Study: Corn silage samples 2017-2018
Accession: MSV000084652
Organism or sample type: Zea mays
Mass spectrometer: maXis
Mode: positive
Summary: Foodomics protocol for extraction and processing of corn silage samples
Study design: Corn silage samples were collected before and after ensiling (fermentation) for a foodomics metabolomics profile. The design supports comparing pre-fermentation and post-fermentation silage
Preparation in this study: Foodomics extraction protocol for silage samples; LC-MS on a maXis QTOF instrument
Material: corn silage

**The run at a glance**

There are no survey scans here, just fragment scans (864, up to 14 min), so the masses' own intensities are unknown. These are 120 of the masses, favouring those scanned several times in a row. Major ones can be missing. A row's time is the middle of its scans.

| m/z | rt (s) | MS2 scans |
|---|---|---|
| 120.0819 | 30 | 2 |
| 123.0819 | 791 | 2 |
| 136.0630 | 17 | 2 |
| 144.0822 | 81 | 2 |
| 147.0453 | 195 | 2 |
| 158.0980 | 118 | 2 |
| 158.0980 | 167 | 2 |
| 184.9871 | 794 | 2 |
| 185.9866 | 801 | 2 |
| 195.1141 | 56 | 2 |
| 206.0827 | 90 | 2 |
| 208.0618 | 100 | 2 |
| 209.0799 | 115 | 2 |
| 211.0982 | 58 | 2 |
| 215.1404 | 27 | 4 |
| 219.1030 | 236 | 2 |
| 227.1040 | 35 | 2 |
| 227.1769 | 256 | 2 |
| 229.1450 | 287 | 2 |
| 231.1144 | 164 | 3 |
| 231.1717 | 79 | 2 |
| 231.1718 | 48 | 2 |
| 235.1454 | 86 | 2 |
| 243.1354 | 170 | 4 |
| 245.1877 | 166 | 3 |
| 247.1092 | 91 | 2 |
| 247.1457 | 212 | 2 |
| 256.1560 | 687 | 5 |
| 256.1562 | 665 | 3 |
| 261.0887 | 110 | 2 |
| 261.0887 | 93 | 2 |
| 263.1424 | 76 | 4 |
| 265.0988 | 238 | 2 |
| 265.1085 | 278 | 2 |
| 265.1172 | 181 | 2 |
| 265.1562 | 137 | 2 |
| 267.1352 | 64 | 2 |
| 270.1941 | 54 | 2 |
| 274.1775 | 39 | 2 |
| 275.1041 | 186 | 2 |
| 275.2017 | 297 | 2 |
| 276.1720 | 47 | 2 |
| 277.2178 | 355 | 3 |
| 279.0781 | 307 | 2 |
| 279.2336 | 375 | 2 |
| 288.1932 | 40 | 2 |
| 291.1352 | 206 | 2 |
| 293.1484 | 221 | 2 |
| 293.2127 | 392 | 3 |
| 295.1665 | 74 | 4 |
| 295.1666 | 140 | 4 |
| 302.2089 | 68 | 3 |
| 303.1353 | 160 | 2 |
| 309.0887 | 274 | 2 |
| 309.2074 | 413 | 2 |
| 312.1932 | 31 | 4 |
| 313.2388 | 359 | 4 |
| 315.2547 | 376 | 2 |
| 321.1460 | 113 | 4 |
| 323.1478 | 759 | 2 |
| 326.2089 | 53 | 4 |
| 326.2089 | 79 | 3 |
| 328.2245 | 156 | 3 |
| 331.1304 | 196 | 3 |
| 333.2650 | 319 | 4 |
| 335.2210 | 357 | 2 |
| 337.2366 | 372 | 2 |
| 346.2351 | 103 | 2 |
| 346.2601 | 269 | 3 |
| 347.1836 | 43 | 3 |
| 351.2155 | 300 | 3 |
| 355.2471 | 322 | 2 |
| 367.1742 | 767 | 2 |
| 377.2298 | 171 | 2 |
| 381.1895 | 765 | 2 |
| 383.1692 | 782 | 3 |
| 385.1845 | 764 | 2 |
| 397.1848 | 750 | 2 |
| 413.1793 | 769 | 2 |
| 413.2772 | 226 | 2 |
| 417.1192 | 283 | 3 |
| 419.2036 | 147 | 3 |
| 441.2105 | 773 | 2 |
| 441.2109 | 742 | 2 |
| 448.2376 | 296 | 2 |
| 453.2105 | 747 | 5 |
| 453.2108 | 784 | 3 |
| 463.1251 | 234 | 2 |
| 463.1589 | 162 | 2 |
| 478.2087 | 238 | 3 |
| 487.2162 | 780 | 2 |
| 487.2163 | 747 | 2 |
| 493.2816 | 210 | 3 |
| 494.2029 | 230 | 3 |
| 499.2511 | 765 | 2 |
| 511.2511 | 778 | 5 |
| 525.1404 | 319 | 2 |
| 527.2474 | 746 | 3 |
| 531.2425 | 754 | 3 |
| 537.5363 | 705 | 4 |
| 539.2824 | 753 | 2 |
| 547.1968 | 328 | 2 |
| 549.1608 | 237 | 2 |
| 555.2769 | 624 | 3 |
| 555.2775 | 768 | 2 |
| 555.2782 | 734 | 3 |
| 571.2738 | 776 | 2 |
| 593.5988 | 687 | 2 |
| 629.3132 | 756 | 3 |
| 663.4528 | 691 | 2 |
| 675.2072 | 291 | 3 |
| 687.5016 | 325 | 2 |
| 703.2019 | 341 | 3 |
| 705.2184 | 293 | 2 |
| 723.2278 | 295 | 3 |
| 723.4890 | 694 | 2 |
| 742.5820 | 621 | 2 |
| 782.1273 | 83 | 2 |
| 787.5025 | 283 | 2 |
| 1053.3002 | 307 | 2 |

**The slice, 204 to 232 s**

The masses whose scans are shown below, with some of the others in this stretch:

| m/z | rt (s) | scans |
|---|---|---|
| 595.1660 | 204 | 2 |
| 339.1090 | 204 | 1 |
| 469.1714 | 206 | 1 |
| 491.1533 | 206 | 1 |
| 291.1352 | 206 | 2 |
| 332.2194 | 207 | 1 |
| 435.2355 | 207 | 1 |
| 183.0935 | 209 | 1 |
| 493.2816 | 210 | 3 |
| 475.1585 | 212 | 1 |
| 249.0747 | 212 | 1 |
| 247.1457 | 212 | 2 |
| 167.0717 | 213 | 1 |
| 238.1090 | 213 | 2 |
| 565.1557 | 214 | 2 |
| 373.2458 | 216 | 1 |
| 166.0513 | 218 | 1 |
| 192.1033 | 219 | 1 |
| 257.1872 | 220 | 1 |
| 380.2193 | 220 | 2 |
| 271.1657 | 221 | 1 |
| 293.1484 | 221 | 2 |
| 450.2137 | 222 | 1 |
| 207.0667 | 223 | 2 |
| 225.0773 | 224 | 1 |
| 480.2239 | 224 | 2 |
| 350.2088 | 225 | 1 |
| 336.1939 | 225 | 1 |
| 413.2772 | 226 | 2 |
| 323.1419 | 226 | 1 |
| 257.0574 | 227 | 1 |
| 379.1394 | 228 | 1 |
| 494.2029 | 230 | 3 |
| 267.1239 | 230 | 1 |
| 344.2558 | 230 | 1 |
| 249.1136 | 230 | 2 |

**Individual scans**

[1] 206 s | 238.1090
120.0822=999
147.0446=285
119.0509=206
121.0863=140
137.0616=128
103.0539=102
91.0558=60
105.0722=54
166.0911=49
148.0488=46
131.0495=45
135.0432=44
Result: C12H16NO4+; most likely C12H15NO4 as [M+H]+. No structure assigned. Likely class: Carboxylic acids and derivatives.
Chance of each structure for C12H15NO4 [M+H]+:
- 0.14 N-lactoyl-phenylalanine, CC(O)C(=O)NC(Cc1ccccc1)C(=O)O
- 0.14 3-hydroxypropionyl phenylalanine, O=C(CCO)NC(Cc1ccccc1)C(=O)O
- 0.72 something else
Peaks:
- 91.0558 C7H7+
- 119.0509 C8H7O+
- 120.0822 C8H10N+
- 131.0495 C9H7O+
- 137.0616 C8H9O2+
- 147.0446 C9H7O2+ (C3H9NO2 lost)

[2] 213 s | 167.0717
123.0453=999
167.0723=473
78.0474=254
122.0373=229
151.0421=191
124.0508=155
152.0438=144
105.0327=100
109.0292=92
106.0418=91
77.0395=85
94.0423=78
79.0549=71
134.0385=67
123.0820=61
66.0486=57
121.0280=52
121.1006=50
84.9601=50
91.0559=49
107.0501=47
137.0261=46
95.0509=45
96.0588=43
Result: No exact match. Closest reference: 4-Allylpyrocatechol, C=CCc1ccc(O)c(O)c1 ([M+H]+ 151.0754), shifted by +15.9949 (+O). (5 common, 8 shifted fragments) That gives C9H10O3 ([M+H]+). Treat the relationship as a lead only.
Peaks:
- 79.0549 C6H7+ (C3H4O3 lost)
- 91.0559 C7H7+ (C2H4O3 lost)
- 95.0509 C6H7O+ (C3H4O2 lost)
- 107.0501 C7H7O+ (C2H4O2 lost)
- 122.0373 C7H6O2+•
- 123.0453 C7H7O2+ (C2H4O lost)
- 167.0723 C9H11O3+ (precursor)

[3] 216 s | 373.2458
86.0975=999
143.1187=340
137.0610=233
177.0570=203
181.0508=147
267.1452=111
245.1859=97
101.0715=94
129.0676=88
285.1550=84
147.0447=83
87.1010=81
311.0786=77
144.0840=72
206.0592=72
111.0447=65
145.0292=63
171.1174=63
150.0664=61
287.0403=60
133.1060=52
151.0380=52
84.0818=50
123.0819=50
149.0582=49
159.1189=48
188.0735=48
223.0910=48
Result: Small ions: 101.0715 C4H9N2O+, 86.0975 C5H12N+, 84.0818 C5H10N+. Commonly read as 86.0975 (leucine or isoleucine immonium), though other structures fit. Formula: undetermined. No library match.

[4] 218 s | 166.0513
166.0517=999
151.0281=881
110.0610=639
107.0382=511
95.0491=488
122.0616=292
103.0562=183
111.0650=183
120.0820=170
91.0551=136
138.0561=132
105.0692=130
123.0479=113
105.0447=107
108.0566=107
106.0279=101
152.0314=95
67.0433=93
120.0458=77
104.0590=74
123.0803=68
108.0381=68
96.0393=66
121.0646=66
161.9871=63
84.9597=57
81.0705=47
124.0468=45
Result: C8H8NO3+; most likely C8H7NO3 as [M+H]+. No structure assigned. Likely class: Benzoxazoles.
Chance of each structure for C8H7NO3 [M+H]+:
- 0.43 Coixol, COc1ccc2nc(O)oc2c1
- 0.06 5-methoxy-3H-1,3-benzoxazol-2-one, COc1ccc2oc(=O)[nH]c2c1
- 0.51 something else
Peaks:
- 91.0551 C7H7+ (CHNO3 lost)
- 95.0491 C6H7O+ (C2HNO2 lost)
- 107.0382 C6H5NO+•
- 110.0610 C6H8NO+ (C2O2 lost)
- 120.0458 C7H6NO+ (CH2O2 lost)
- 122.0616 C7H8NO+ (CO2 lost)
- 138.0561 C7H8NO2+ (CO lost)
- 151.0281 C7H5NO3+•
- 166.0517 C8H8NO3+ (precursor)

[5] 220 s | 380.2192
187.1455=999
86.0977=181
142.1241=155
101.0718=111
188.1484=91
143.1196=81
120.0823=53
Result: C19H30N3O5+; most likely C19H29N3O5 as [M+H]+. No structure assigned.
Chance of each structure for C19H29N3O5 [M+H]+:
- 0.44 Thr-Ile-Phe, CCC(C)C(NC(=O)C(N)C(C)O)C(=O)NC(Cc1ccccc1)C(=O)O
- 0.07 Thr-Leu-Phe, CC(C)CC(NC(=O)C(N)C(C)O)C(=O)NC(Cc1ccccc1)C(=O)O
- 0.49 something else
Peaks:
- 86.0977 C5H12N+
- 101.0718 C4H9N2O+
- 120.0823 C8H10N+
- 142.1241 C8H16NO+
- 143.1196 C7H15N2O+
- 187.1455 C9H19N2O2+

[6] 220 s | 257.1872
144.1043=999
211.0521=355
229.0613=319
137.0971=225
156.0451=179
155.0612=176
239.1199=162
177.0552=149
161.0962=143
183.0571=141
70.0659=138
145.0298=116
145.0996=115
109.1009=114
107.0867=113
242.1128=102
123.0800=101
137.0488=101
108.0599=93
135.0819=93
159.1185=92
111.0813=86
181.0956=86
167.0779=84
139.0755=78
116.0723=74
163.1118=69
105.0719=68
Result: Small ions: 116.0723 C5H10NO2+, 107.0867 C8H11+, 70.0659 C4H8N+. Formula: undetermined. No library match.

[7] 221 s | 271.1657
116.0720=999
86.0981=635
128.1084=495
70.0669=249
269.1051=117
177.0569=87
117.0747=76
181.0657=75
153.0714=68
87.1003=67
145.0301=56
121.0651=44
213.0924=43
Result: C13H23N2O4+; most likely C13H22N2O4 as [M+H]+. No structure assigned.
Chance of each structure for C13H22N2O4 [M+H]+:
- 0.10 CC(=O)NC(CC(C)C)C(=O)N1CCCC1C(=O)O
- 0.07 CCC(C)C(NC(C)=O)C(=O)N1CCCC1C(=O)O (in silico)
- 0.83 something else
Peaks:
- 70.0669 C4H8N+
- 86.0981 C5H12N+
- 116.0720 C5H10NO2+
- 121.0651 C8H9O+
- 128.1084 C7H14NO+
- 145.0301 C9H5O2+
- 153.0714 C12H9+

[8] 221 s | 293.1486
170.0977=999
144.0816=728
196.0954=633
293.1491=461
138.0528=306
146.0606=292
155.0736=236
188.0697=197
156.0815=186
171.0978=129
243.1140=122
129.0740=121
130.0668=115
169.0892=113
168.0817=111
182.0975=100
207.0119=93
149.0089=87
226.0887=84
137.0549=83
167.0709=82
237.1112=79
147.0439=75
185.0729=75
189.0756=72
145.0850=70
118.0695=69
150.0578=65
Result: Appears at about the same time as scan 7, and the two masses fit one molecule, C13H22N2O4, as [M+H]+ there and [M+Na]+ here. So this ion is probably C13H22N2NaO4+.
Peaks:
- 130.0668 C9H8N+
- 138.0528 C5H9NNaO2+
- 144.0816 C10H10N+
- 146.0606 C9H8NO+
- 147.0439 C7H8NaO2+
- 155.0736 C11H9N+•
- 156.0815 C11H10N+
- 167.0709 C9H11O3+
- 168.0817 C12H10N+
- 169.0892 C12H11N+•
- 170.0977 C12H12N+
- 188.0697 C9H11NNaO2+
- 196.0954 C8H15NNaO3+ (C5H7NO lost)
- 237.1112 C11H18NaO4+ (C2H4N2 lost)
- 293.1491 C13H22N2NaO4+ (precursor)

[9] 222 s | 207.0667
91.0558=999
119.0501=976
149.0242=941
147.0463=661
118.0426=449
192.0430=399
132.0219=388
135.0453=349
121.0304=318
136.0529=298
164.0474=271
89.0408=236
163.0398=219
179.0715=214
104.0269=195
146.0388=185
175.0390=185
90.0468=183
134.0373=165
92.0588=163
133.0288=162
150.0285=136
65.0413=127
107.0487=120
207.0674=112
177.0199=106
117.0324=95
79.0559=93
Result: Ion formula C11H11O4+; adduct and structure open. Likely class: Cinnamic acids and derivatives.
Peaks:
- 79.0559 C6H7+
- 90.0468 C7H6+•
- 91.0558 C7H7+
- 104.0269 C7H4O+•
- 118.0426 C8H6O+•
- 119.0501 C8H7O+ (C3H4O3 lost)
- 121.0304 C7H5O2+ (C4H6O2 lost)
- 133.0288 C8H5O2+ (C3H6O2 lost)
- 134.0373 C8H6O2+•
- 135.0453 C8H7O2+ (C3H4O2 lost)
- 136.0529 C8H8O2+•
- 147.0463 C9H7O2+ (C2H4O2 lost)
- 149.0242 C8H5O3+ (C3H6O lost)
- 163.0398 C9H7O3+ (C2H4O lost)
- 164.0474 C9H8O3+•
- 177.0199 C9H5O4+ (C2H6 lost)
- 179.0715 C10H11O3+ (CO lost)
- 192.0430 C10H8O4+•
- 207.0674 C11H11O4+ (precursor)

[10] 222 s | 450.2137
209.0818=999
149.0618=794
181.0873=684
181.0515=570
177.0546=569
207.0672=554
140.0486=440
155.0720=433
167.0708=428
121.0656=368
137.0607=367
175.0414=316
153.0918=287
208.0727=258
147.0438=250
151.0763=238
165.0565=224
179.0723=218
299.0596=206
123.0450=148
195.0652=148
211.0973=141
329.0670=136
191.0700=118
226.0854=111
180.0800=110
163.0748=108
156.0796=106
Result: Ion formula probably C23H32NO8+.
Peaks:
- 121.0656 C8H9O+
- 123.0450 C7H7O2+
- 137.0607 C8H9O2+
- 140.0486 C7H8O3+•
- 149.0618 C9H9O2+
- 151.0763 C9H11O2+
- 153.0918 C9H13O2+
- 155.0720 C8H11O3+
- 165.0565 C9H9O3+
- 167.0708 C9H11O3+
- 175.0414 C10H7O3+
- 179.0723 C10H11O3+
- 180.0800 C10H12O3+•
- 181.0515 C9H9O4+
- 181.0873 C10H13O3+
- 207.0672 C11H11O4+
- 209.0818 C11H13O4+
- 211.0973 C11H15O4+
- 226.0854 C11H14O5+•

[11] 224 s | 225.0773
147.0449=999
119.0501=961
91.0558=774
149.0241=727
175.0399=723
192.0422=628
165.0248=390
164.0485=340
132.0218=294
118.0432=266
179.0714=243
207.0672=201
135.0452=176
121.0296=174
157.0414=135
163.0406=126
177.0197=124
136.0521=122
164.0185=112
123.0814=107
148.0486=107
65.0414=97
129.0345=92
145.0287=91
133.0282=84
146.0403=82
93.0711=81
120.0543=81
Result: Tentative: Sinapic acid (C11H12O5, [M+H]+), c1c(C=CC(=O)O)cc(OC)c(O)c1OC, or a close isomer.
Peaks:
- 91.0558 C7H7+
- 118.0432 C8H6O+•
- 119.0501 C8H7O+
- 121.0296 C7H5O2+
- 129.0345 C9H5O+
- 135.0452 C8H7O2+ (C3H6O3 lost)
- 145.0287 C9H5O2+
- 147.0449 C9H7O2+ (C2H6O3 lost)
- 149.0241 C8H5O3+ (C3H8O2 lost)
- 163.0406 C9H7O3+ (C2H6O2 lost)
- 164.0485 C9H8O3+•
- 175.0399 C10H7O3+
- 177.0197 C9H5O4+
- 179.0714 C10H11O3+ (CH2O2 lost)
- 192.0422 C10H8O4+•
- 207.0672 C11H11O4+ (H2O lost)

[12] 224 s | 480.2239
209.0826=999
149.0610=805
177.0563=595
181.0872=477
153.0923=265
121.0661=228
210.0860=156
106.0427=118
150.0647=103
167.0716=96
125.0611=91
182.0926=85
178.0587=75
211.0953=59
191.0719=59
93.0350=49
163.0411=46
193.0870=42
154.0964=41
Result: C24H34NO9+; most likely C24H30O9 as [M+NH4]+. No structure assigned.
Peaks:
- 93.0350 C6H5O+
- 106.0427 C7H6O+•
- 121.0661 C8H9O+
- 125.0611 C7H9O2+
- 149.0610 C9H9O2+
- 153.0923 C9H13O2+
- 163.0411 C9H7O3+
- 167.0716 C9H11O3+
- 177.0563 C10H9O3+
- 181.0872 C10H13O3+
- 191.0719 C11H11O3+
- 193.0870 C11H13O3+
- 209.0826 C11H13O4+

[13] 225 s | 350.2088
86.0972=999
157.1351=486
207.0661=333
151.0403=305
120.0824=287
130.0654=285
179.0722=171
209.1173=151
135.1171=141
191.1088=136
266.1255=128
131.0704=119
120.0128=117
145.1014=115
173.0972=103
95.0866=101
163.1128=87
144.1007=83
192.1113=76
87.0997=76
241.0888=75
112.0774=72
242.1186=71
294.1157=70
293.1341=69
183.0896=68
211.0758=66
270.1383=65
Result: Small ions: 120.0824 C8H10N+, 112.0774 C6H10NO+, 95.0866 C7H11+, 86.0972 C5H12N+. Commonly read as 120.0824 (phenylalanine immonium), 86.0972 (leucine or isoleucine immonium), though other structures fit. Candidate ion formulas, none certain: C18H28N3O4+ 0.31. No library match.

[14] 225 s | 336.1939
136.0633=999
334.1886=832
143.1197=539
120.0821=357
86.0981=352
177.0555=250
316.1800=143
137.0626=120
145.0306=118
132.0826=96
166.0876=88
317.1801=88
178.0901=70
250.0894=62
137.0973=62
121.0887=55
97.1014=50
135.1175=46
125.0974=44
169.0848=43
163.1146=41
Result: Ion formula probably C17H26N3O4+.
Chance of each structure for C17H25N3O4 [M+H]+:
- 0.34 Gly-Leu-Phe, CC(C)CC(NC(=O)CN)C(=O)NC(Cc1ccccc1)C(=O)O
- 0.04 Leu-Gly-Phe, CC(C)CC(N)C(=O)NCC(=O)NC(Cc1ccccc1)C(=O)O
- 0.62 something else
Peaks:
- 86.0981 C5H12N+
- 97.1014 C7H13+
- 120.0821 C8H10N+
- 125.0974 C8H13O+
- 132.0826 C9H10N+
- 135.1175 C10H15+
- 136.0633 C7H8N2O+•
- 137.0973 C9H13O+
- 143.1197 C7H15N2O+
- 145.0306 C9H5O2+
- 166.0876 C9H12NO2+
- 177.0555 C10H9O3+

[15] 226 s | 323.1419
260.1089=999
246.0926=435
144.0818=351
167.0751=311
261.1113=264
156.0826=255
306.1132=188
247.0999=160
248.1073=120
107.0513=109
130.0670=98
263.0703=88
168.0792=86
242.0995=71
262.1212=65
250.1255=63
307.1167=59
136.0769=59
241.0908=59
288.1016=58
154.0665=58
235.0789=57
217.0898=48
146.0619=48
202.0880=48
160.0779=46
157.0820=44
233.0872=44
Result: C19H19N2O3+; most likely C19H18N2O3 as [M+H]+. No structure assigned.
Peaks:
- 130.0670 C9H8N+
- 136.0769 C8H10NO+
- 144.0818 C10H10N+
- 146.0619 C9H8NO+
- 154.0665 C11H8N+
- 156.0826 C11H10N+
- 160.0779 C10H10NO+
- 167.0751 C12H9N+•
- 202.0880 C12H12NO2+
- 235.0789 C16H11O2+ (C3H8N2O lost)
- 242.0995 C18H12N+
- 246.0926 C17H12NO+ (C2H7NO2 lost)
- 247.0999 C17H13NO+•
- 250.1255 C17H16NO+ (C2H3NO2 lost)
- 260.1089 C18H14NO+ (CH5NO2 lost)
- 306.1132 C19H16NO3+ (NH3 lost)

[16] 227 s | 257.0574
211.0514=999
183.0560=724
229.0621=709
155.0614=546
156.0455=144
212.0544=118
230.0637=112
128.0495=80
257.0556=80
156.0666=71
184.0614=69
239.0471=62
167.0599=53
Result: C13H9N2O4+; most likely C13H8N2O4 as [M+H]+. No structure assigned.
Chance of each structure for C13H8N2O4 [M+H]+:
- 0.12 9H-pyrido[3,4-b]indole-1,3-dicarboxylic acid, O=C(O)c1cc2c([nH]c3ccccc32)c(C(=O)O)n1 (in silico)
- 0.10 Phenacein, O=C(O)c1cc(=O)cc2[nH]c3c(O)cccc3nc1-2
- 0.78 something else
Peaks:
- 128.0495 C9H6N+
- 155.0614 C10H7N2+
- 156.0455 C10H6NO+
- 183.0560 C11H7N2O+ (C2H2O3 lost)
- 211.0514 C12H7N2O2+ (CH2O2 lost)
- 229.0621 C12H9N2O3+ (CO lost)
- 239.0471 C13H7N2O3+ (H2O lost)
- 257.0556 C13H9N2O4+ (precursor)

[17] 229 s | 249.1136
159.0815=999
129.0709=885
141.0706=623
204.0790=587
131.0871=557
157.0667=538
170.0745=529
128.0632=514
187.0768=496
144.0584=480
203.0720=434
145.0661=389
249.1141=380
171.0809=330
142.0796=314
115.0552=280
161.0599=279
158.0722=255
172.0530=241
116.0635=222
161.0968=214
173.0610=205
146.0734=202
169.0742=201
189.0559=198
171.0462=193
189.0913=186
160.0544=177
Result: Ion formula C14H17O4+; adduct and structure open.
Peaks:
- 115.0552 C9H7+
- 116.0635 C9H8+•
- 128.0632 C10H8+•
- 129.0709 C10H9+
- 131.0871 C10H11+
- 141.0706 C11H9+
- 142.0796 C11H10+•
- 144.0584 C10H8O+•
- 145.0661 C10H9O+
- 146.0734 C10H10O+•
- 157.0667 C11H9O+ (C3H8O3 lost)
- 159.0815 C11H11O+ (C3H6O3 lost)
- 160.0544 C10H8O2+•
- 161.0968 C11H13O+ (C3H4O3 lost)
- 170.0745 C12H10O+•
- 171.0462 C11H7O2+
- 171.0809 C12H11O+ (C2H6O3 lost)
- 172.0530 C11H8O2+•
- 173.0610 C11H9O2+ (C3H8O2 lost)
- 187.0768 C12H11O2+ (C2H6O2 lost)
- 189.0559 C11H9O3+ (C3H8O lost)
- 203.0720 C12H11O3+ (C2H6O lost)
- 204.0790 C12H12O3+•
- 249.1141 C14H17O4+ (precursor)

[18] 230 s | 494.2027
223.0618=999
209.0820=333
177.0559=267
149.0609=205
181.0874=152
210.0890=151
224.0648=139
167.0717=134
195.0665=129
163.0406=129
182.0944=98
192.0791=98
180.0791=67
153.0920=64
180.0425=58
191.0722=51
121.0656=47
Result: C24H32NO10+; most likely C24H28O10 as [M+NH4]+. No structure assigned.
Chance of each structure for C24H28O10 [M+NH4]+:
- 0.08 COc1cc(C(=O)C(COC(C)=O)Oc2c(OC)cc(C)cc2OC)cc(OC)c1OC(C)=O
- 0.04 COc1cc(C(OC(C)=O)C(C)Oc2c(OC)cc(C=CC(=O)O)cc2OC)cc(OC)c1O (in silico)
- 0.88 something else
Peaks:
- 121.0656 C8H9O+
- 149.0609 C9H9O2+
- 153.0920 C9H13O2+
- 163.0406 C9H7O3+
- 167.0717 C9H11O3+
- 177.0559 C10H9O3+
- 181.0874 C10H13O3+
- 191.0722 C11H11O3+
- 195.0665 C10H11O4+
- 209.0820 C11H13O4+
- 223.0618 C11H11O5+

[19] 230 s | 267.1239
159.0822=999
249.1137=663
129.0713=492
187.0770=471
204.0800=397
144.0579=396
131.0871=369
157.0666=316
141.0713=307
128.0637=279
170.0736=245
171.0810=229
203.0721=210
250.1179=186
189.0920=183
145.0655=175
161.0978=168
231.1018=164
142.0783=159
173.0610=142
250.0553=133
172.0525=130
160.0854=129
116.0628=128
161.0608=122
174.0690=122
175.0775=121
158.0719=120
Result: C14H19O5+; most likely C14H18O5 as [M+H]+. No structure assigned.
Peaks:
- 116.0628 C9H8+•
- 128.0637 C10H8+•
- 129.0713 C10H9+
- 131.0871 C10H11+
- 141.0713 C11H9+
- 142.0783 C11H10+•
- 144.0579 C10H8O+•
- 145.0655 C10H9O+
- 157.0666 C11H9O+
- 159.0822 C11H11O+
- 161.0608 C10H9O2+
- 161.0978 C11H13O+
- 170.0736 C12H10O+•
- 171.0810 C12H11O+
- 172.0525 C11H8O2+•
- 173.0610 C11H9O2+
- 174.0690 C11H10O2+•
- 175.0775 C11H11O2+ (C3H8O3 lost)
- 187.0770 C12H11O2+
- 189.0920 C12H13O2+ (C2H6O3 lost)
- 203.0721 C12H11O3+
- 204.0800 C12H12O3+•
- 249.1137 C14H17O4+ (H2O lost)

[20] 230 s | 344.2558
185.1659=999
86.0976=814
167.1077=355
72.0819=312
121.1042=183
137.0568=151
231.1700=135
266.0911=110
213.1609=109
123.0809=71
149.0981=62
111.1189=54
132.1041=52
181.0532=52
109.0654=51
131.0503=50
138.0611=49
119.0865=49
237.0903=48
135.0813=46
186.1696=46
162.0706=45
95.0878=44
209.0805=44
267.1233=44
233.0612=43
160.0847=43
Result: Small ions: 149.0981 C10H13O+, 132.1041 C6H14NO2+, 111.1189 C8H15+, 86.0976 C5H12N+, 72.0819 C4H10N+. Commonly read as 86.0976 (leucine or isoleucine immonium), though other structures fit. Candidate ion formulas, none certain: C17H34N3O4+ 0.30. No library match.

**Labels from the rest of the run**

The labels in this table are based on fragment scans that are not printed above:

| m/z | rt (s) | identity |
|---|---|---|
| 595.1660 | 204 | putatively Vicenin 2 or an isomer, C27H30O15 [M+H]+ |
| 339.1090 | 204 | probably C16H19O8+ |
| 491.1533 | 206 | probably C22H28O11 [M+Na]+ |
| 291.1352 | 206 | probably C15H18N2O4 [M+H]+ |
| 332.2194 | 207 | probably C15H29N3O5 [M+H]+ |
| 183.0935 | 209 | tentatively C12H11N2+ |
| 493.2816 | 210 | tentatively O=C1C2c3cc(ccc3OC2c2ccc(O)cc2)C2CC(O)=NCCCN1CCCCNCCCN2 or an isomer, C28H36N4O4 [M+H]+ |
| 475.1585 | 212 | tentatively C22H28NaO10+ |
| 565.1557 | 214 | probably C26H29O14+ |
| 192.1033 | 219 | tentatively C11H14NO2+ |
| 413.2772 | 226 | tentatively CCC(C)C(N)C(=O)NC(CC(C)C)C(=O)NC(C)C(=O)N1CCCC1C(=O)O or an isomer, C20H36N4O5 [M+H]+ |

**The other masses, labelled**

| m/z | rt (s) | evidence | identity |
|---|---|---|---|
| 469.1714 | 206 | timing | probably [M+H]+ of the molecule that gives 491.1533 (C22H28O11) |
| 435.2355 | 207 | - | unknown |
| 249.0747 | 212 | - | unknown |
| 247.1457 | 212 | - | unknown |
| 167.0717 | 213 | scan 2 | probably C9H10O3 [M+H]+ |
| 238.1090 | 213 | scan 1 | probably C12H15NO4 [M+H]+ |
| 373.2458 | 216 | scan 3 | unknown |
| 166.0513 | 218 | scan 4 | probably C8H7NO3 [M+H]+ |
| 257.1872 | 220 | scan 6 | unknown |
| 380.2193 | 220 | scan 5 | probably C19H29N3O5 [M+H]+ |
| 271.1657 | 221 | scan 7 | probably C13H22N2O4 [M+H]+ |
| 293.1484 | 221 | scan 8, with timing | probably [M+Na]+ of the molecule that gives 271.1657 (C13H22N2O4) |
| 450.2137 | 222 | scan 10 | tentatively C23H32NO8+ |
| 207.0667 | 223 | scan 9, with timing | probably [M+H-H2O]+ of the molecule that gives 225.0773 (tentatively Sinapic acid or an isomer) |
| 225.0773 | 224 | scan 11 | tentatively Sinapic acid or an isomer, C11H12O5 [M+H]+ |
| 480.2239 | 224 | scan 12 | probably C24H30O9 [M+NH4]+ |
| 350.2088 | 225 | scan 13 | unknown |
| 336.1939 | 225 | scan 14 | tentatively C17H26N3O4+ |
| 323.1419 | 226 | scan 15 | probably C19H18N2O3 [M+H]+ |
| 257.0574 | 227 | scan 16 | probably C13H8N2O4 [M+H]+ |
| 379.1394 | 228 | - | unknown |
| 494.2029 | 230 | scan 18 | probably C24H28O10 [M+NH4]+ |
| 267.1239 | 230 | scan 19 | probably C14H18O5 [M+H]+ |
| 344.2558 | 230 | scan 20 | unknown |
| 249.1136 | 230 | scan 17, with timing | probably [M+H-H2O]+ of the molecule that gives 267.1239 (C14H18O5) |

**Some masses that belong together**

- At 206 s, 2 masses probably come from one molecule, C22H28O11: 491.1533 [M+Na]+ and 469.1714 [M+H]+.
- At 221 s, 2 masses probably come from one molecule, C13H22N2O4: 271.1657 [M+H]+ and 293.1484 [M+Na]+.
- At 224 s, 2 masses probably come from one molecule, tentatively Sinapic acid or an isomer (C11H12O5): 225.0773 [M+H]+ and 207.0667 [M+H-H2O]+.
- At 230 s, 2 masses probably come from one molecule, C14H18O5: 267.1239 [M+H]+ and 249.1136 [M+H-H2O]+.